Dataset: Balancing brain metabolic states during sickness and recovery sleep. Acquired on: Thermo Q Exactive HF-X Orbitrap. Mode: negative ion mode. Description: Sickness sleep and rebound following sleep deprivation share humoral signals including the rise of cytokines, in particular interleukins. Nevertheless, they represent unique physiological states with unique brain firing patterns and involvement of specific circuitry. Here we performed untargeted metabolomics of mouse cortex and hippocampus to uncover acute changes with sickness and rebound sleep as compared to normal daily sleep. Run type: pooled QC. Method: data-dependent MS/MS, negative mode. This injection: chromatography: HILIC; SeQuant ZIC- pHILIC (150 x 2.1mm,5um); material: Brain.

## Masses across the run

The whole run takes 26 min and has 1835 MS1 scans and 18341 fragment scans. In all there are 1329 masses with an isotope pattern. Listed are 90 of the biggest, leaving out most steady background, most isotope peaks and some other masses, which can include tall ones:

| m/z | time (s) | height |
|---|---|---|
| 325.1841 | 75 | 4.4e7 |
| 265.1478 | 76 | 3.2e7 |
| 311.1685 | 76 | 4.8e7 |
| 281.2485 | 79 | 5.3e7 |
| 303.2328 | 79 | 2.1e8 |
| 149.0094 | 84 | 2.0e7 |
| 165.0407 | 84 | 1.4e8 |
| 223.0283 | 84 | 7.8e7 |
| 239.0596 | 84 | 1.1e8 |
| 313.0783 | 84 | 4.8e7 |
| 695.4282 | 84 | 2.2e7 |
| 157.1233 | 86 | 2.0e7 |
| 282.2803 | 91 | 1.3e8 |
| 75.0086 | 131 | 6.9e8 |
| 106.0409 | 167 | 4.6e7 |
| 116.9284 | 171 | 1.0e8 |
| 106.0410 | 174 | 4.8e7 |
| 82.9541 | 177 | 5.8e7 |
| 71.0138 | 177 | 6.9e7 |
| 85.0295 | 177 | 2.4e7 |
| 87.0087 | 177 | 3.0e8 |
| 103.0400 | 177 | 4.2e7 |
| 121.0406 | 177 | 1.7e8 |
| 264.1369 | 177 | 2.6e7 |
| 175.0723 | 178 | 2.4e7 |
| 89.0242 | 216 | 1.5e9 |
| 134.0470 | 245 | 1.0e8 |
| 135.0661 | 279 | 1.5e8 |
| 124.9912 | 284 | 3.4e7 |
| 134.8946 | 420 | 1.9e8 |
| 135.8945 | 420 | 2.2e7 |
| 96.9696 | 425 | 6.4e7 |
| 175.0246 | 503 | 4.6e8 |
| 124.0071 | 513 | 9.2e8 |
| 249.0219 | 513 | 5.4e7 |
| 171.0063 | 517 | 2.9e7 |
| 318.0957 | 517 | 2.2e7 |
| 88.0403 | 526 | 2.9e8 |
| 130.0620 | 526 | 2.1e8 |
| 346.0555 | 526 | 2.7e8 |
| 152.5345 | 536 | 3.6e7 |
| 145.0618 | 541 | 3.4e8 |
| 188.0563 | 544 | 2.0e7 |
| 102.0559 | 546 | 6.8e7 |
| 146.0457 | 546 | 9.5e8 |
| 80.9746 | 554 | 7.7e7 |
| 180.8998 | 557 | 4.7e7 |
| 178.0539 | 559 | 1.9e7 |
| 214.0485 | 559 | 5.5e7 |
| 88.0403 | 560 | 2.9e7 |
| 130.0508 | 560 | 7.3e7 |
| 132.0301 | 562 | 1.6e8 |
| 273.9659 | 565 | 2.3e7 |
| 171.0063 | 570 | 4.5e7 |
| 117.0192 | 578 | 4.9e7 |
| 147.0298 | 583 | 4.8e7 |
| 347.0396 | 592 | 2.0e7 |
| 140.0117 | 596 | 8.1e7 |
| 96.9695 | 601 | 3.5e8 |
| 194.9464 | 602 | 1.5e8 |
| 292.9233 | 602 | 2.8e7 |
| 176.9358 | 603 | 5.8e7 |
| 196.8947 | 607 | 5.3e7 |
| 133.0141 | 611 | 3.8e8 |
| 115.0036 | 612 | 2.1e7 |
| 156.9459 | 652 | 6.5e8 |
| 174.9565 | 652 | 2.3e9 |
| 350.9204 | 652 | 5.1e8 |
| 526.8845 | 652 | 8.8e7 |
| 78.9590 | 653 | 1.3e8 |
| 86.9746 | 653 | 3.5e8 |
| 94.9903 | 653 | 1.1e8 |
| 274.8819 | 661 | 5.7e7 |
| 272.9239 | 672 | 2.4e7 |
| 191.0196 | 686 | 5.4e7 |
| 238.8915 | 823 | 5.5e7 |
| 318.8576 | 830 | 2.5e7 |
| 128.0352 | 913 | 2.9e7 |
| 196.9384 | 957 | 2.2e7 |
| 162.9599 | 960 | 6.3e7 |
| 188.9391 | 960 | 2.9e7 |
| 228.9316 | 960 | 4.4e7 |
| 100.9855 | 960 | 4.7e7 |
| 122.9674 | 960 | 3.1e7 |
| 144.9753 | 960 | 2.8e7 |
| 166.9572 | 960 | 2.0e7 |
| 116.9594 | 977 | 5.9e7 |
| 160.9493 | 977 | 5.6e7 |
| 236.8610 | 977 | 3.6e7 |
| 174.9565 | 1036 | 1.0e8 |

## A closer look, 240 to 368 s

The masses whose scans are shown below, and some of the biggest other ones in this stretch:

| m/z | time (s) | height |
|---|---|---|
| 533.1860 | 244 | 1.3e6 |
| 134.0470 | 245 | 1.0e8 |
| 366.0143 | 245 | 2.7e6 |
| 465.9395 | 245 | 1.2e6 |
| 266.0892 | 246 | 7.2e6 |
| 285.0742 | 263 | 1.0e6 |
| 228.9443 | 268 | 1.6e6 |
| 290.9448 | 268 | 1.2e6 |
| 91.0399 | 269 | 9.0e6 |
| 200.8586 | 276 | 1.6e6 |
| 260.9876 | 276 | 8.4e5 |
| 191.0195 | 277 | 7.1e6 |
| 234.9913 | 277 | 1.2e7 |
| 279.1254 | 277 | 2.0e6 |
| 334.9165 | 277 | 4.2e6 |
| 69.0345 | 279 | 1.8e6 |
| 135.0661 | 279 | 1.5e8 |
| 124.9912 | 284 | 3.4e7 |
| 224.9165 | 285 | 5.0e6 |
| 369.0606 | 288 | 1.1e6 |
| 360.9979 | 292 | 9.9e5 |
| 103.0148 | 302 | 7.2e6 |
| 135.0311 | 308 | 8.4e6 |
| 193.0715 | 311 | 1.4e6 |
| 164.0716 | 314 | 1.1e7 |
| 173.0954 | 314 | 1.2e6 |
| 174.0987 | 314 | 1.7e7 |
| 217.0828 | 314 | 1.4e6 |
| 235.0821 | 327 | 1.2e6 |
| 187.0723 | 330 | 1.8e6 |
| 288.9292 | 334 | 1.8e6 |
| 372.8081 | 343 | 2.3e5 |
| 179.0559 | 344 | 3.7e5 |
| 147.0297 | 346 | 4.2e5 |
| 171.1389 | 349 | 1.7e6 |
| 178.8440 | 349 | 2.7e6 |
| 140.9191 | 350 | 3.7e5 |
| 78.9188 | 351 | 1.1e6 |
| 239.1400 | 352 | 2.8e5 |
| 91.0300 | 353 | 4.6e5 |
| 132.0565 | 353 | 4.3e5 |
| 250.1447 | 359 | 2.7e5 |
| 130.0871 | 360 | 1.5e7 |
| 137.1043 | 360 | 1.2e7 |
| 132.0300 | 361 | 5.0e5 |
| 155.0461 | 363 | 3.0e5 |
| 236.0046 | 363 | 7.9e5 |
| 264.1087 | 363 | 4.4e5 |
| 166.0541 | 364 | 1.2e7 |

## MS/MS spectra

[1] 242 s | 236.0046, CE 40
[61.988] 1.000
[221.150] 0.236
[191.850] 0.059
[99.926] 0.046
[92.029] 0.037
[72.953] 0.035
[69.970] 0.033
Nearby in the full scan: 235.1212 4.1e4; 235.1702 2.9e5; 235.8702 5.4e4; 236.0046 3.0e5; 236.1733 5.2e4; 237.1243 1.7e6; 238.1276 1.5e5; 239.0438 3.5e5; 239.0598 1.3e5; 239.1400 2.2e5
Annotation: Tentative composition C6H6NO9-.

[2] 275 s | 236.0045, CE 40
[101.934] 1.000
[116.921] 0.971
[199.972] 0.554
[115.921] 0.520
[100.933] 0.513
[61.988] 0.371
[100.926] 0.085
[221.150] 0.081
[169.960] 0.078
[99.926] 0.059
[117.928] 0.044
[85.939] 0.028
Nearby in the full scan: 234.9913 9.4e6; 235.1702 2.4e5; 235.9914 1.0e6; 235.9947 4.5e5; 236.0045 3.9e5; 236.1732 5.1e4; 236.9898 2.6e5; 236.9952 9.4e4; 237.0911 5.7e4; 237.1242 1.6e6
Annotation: Reads as inorganic or metal-containing ion. The spectrum may be mixed.

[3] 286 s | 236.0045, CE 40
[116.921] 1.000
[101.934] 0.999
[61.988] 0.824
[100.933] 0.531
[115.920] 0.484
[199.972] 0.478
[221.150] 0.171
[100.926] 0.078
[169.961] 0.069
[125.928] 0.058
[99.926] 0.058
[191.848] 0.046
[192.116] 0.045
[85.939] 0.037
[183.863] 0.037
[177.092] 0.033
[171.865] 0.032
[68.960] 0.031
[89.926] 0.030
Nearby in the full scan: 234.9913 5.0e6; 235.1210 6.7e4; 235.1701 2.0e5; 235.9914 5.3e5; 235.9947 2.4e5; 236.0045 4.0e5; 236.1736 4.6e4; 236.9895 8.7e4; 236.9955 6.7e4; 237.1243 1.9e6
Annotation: Reads as inorganic or metal-containing ion. The spectrum may be mixed.

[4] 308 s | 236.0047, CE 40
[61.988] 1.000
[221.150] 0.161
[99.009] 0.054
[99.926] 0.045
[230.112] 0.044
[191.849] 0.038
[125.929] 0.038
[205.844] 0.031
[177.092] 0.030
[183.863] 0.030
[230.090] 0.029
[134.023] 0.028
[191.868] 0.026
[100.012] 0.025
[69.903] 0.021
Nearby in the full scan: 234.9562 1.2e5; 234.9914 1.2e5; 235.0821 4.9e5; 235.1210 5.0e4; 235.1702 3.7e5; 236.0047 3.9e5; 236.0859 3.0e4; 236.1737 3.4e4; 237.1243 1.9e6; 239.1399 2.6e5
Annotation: Tentative composition C6H6NO9-.
Peak formulas, by exact mass: 99.009: C4H3O3- (C2H3NO6 lost)

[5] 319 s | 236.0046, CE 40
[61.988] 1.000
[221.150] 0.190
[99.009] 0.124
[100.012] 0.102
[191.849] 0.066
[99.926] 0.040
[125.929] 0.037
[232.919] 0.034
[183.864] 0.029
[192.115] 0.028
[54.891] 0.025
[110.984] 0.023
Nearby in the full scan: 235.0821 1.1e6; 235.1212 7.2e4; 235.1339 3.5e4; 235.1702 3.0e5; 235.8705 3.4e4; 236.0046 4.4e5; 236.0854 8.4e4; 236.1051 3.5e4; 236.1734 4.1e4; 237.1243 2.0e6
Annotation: Tentative composition C6H6NO9-.
Peak formulas, by exact mass: 99.009: C4H3O3- (C2H3NO6 lost)

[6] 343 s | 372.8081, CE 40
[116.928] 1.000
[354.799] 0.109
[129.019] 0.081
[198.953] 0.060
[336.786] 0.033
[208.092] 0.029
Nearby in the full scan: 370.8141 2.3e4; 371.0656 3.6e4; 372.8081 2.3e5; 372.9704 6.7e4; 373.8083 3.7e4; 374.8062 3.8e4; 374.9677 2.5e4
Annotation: Reads as inorganic or metal-containing ion.

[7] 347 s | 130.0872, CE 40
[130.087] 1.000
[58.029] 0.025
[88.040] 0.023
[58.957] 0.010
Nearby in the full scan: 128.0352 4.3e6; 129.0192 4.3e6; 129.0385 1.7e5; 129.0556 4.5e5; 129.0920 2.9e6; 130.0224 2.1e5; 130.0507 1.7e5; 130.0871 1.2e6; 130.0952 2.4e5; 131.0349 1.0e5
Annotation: The ion is C6H12NO2-.
Peak formulas, by exact mass: 130.087: C6H12NO2- precursor | 88.040: C3H6NO2- (C3H6 lost) | 58.029: C2H4NO- (C4H8O lost)

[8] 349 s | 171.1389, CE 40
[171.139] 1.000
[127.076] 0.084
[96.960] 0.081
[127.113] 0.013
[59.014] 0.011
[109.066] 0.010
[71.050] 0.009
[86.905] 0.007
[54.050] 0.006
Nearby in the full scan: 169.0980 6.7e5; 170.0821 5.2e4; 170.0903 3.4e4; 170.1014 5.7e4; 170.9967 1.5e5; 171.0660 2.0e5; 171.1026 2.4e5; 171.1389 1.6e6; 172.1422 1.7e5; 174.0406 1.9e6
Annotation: Ion C10H19O2-, likely [M-H]- of C10H20O2; structure open.
Peak formulas, by exact mass: 171.139: C10H19O2- precursor | 127.113: C8H15O- (C2H4O lost) | 127.076: C7H11O2- (C3H8 lost) | 109.066: C7H9O- | 71.050: C4H7O- (C6H12O lost) | 59.014: C2H3O2- (C8H16 lost)

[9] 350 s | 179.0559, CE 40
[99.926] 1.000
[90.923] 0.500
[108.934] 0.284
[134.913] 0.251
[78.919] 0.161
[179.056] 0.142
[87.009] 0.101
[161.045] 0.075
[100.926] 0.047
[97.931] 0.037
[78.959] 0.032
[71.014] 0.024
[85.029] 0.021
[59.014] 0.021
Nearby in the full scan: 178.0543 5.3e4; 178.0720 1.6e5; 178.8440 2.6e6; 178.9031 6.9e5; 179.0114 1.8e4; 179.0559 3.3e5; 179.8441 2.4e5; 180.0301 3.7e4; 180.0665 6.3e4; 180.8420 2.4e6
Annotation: Ion C6H11O6-, likely [M-H]- of C6H12O6; structure open. The spectrum may be mixed.

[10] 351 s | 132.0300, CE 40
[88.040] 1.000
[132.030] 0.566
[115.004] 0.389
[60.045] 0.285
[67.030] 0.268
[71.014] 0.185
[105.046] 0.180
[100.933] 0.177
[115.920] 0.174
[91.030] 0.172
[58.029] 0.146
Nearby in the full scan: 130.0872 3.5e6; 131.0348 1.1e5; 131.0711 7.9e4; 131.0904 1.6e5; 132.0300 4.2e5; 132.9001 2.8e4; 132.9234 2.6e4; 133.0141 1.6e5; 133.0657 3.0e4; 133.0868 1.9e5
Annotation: The ion is C4H6NO4-. A better scan would help confirm this.
Peak formulas, by exact mass: 132.030: C4H6NO4- precursor | 115.004: C4H3O4- (NH3 lost) | 88.040: C3H6NO2- (CO2 lost) | 71.014: C3H3O2- (CH3NO2 lost) | 60.045: C2H6NO- (C2O3 lost) | 58.029: C2H4NO- (C2H2O3 lost)

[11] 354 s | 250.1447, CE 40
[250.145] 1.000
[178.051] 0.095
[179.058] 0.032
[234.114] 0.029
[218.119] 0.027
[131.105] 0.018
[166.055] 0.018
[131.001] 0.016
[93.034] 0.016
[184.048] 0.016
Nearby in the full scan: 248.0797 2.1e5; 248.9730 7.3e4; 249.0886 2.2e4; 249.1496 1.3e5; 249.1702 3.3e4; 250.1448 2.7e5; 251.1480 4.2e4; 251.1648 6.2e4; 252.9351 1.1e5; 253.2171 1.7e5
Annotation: Ion C14H20NO3-, likely [M-H]- of C14H21NO3; structure open.
Peak formulas, by exact mass: 250.145: C14H20NO3- precursor | 234.114: C13H16NO3- (CH4 lost) | 218.119: C13H16NO2- (CH4O lost) | 179.058: C9H9NO3-• | 178.051: C9H8NO3- (C5H12 lost) | 93.034: C6H5O- (C8H15NO2 lost)

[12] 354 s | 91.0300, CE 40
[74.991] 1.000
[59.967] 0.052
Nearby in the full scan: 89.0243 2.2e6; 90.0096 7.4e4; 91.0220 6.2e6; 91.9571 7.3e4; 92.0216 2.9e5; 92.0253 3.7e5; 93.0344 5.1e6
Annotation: Tentative composition C5H3N2-. This ion alone may not settle the call. Much of the strong signal is not assigned to this ion. The spectrum may be mixed.

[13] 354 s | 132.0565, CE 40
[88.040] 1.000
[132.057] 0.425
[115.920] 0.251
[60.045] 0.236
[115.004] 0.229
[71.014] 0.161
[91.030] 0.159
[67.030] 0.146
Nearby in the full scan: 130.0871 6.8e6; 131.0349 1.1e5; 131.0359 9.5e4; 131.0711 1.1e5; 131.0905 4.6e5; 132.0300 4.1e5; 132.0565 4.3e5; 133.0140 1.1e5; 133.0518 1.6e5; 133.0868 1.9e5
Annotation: Fragments with one fitting formula: 91.030 C5H3N2-. No confident formula. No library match. The spectrum may be mixed.

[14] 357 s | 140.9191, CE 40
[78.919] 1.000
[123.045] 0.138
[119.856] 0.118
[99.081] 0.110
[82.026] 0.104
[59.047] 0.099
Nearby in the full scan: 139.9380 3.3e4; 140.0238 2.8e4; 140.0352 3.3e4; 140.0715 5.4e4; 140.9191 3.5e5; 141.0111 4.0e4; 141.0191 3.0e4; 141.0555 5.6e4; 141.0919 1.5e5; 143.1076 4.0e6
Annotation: Tentative composition CH2BrO3-. A better scan would help confirm this.
Ranked candidates for CH3BrO3 [M-H]-: bromomethanetriol, OC(O)(O)Br (0.27) | none of these (0.73)
Peak formulas, by exact mass: 78.919: Br- (CH2O3 lost)

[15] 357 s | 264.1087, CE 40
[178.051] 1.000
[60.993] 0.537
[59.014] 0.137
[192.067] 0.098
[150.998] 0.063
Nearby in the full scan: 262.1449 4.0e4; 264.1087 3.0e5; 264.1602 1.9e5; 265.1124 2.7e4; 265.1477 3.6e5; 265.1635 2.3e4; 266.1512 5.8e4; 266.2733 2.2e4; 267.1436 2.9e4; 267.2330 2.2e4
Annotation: Tentative composition C10H18NO7-.
Peak formulas, by exact mass: 192.067: C10H10NO3- | 178.051: C9H8NO3- | 60.993: CHO3- | 59.014: C2H3O2-

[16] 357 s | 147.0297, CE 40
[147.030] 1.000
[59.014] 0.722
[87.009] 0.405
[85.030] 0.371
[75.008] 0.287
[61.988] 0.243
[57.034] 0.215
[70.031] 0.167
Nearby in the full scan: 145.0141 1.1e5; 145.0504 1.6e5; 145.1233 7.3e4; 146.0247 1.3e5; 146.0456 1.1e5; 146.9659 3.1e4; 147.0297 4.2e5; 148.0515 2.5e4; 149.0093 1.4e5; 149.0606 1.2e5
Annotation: The ion is C5H7O5-. A better scan would help confirm this.
Peak formulas, by exact mass: 147.030: C5H7O5- precursor | 87.009: C3H3O3- (C2H4O2 lost) | 85.030: C4H5O2- (CH2O3 lost) | 75.008: C2H3O3- (C3H4O2 lost) | 59.014: C2H3O2- (C3H4O3 lost) | 57.034: C3H5O- (C2H2O4 lost)

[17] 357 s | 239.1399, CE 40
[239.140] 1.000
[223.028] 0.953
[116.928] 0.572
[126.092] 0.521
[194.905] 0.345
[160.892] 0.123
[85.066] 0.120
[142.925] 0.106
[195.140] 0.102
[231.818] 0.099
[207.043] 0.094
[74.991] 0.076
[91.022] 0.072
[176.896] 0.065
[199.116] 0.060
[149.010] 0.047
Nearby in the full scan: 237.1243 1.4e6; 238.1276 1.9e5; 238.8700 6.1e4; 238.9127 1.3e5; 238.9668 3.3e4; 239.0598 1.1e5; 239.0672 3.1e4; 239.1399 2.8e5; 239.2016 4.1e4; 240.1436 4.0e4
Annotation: Fragments with one fitting formula: 126.092 C7H12NO-, 85.066 C5H9O-. No confident formula. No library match. The spectrum may be mixed.

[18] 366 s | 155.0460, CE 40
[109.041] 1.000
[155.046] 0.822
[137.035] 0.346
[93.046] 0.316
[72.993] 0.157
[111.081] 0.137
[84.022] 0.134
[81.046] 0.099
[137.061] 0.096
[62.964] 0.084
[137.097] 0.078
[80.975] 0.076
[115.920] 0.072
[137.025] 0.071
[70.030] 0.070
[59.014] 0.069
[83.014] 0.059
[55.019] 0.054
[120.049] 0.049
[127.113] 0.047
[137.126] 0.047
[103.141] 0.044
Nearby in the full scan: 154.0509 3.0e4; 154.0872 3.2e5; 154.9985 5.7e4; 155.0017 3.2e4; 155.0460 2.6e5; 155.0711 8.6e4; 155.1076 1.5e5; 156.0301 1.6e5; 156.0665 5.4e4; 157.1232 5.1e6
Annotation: The ion is C6H7N2O3-.
Peak formulas, by exact mass: 155.046: C6H7N2O3- precursor | 137.035: C6H5N2O2- (H2O lost) | 109.041: C5H5N2O- (CH2O2 lost) | 93.046: C5H5N2- (CH2O3 lost) | 83.014: C4H3O2- (C2H4N2O lost) | 81.046: C4H5N2- (C2H2O3 lost) | 72.993: C2HO3- (C4H6N2 lost) | 70.030: C3H4NO- (C3H3NO2 lost) | 59.014: C2H3O2- (C4H4N2O lost) | 55.019: C3H3O- (C3H4N2O2 lost)

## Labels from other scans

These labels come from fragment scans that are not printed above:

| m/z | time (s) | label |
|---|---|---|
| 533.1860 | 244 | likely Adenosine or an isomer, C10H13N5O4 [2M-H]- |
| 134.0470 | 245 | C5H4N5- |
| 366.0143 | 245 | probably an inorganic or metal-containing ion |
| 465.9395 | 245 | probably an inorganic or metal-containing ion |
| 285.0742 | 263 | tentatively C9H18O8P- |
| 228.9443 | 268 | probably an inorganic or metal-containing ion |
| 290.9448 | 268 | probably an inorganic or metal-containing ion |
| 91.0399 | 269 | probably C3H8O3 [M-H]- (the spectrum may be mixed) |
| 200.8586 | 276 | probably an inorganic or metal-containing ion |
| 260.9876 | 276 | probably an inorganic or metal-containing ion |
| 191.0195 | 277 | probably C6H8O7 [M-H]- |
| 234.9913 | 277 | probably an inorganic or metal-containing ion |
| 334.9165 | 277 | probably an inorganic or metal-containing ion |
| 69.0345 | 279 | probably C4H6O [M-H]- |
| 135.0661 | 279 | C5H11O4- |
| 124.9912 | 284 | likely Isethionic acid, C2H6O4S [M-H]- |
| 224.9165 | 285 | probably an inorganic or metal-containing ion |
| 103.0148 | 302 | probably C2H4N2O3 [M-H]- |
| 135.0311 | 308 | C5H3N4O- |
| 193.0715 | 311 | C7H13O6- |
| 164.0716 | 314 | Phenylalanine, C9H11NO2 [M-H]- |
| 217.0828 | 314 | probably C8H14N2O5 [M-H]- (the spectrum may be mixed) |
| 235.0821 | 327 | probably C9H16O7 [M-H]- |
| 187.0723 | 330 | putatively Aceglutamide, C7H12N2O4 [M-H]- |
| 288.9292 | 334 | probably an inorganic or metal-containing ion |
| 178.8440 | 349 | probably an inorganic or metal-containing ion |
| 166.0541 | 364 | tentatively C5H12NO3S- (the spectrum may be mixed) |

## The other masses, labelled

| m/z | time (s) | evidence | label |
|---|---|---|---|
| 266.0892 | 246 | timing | probably [M-H]- of the molecule that gives 533.1860 (likely Adenosine or an isomer) |
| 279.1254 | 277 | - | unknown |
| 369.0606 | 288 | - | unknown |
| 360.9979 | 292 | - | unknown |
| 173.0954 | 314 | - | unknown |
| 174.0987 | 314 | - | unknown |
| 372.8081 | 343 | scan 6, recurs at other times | probably an inorganic or metal-containing ion (perhaps background, or a peak's tail) |
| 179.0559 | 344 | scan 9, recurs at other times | probably C6H12O6 [M-H]- (the spectrum may be mixed) (perhaps background, or a peak's tail) |
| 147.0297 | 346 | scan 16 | probably C5H7O5- |
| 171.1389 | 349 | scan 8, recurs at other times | probably C10H20O2 [M-H]- (perhaps background, or a peak's tail) |
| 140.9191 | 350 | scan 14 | tentatively CH2BrO3- |
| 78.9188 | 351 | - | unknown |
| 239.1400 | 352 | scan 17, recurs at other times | unknown (perhaps background, or a peak's tail) |
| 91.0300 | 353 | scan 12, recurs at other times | tentatively C5H3N2- (the spectrum may be mixed) (perhaps background, or a peak's tail) |
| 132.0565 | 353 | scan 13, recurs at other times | unknown (perhaps background, or a peak's tail) |
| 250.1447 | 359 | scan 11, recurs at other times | probably C14H21NO3 [M-H]- (perhaps background, or a peak's tail) |
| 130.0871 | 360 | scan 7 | C6H12NO2- |
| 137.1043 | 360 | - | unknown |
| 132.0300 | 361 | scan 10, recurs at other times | probably C4H6NO4- (perhaps background, or a peak's tail) |
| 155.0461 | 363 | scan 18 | C6H7N2O3- |
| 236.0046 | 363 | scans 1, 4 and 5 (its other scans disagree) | tentatively C6H6NO9- |
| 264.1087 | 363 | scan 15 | tentatively C10H18NO7- |

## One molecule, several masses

- At 244 s, 2 masses probably come from one molecule, likely Adenosine or an isomer (C10H13N5O4): 533.1860 [2M-H]- and 266.0892 [M-H]-.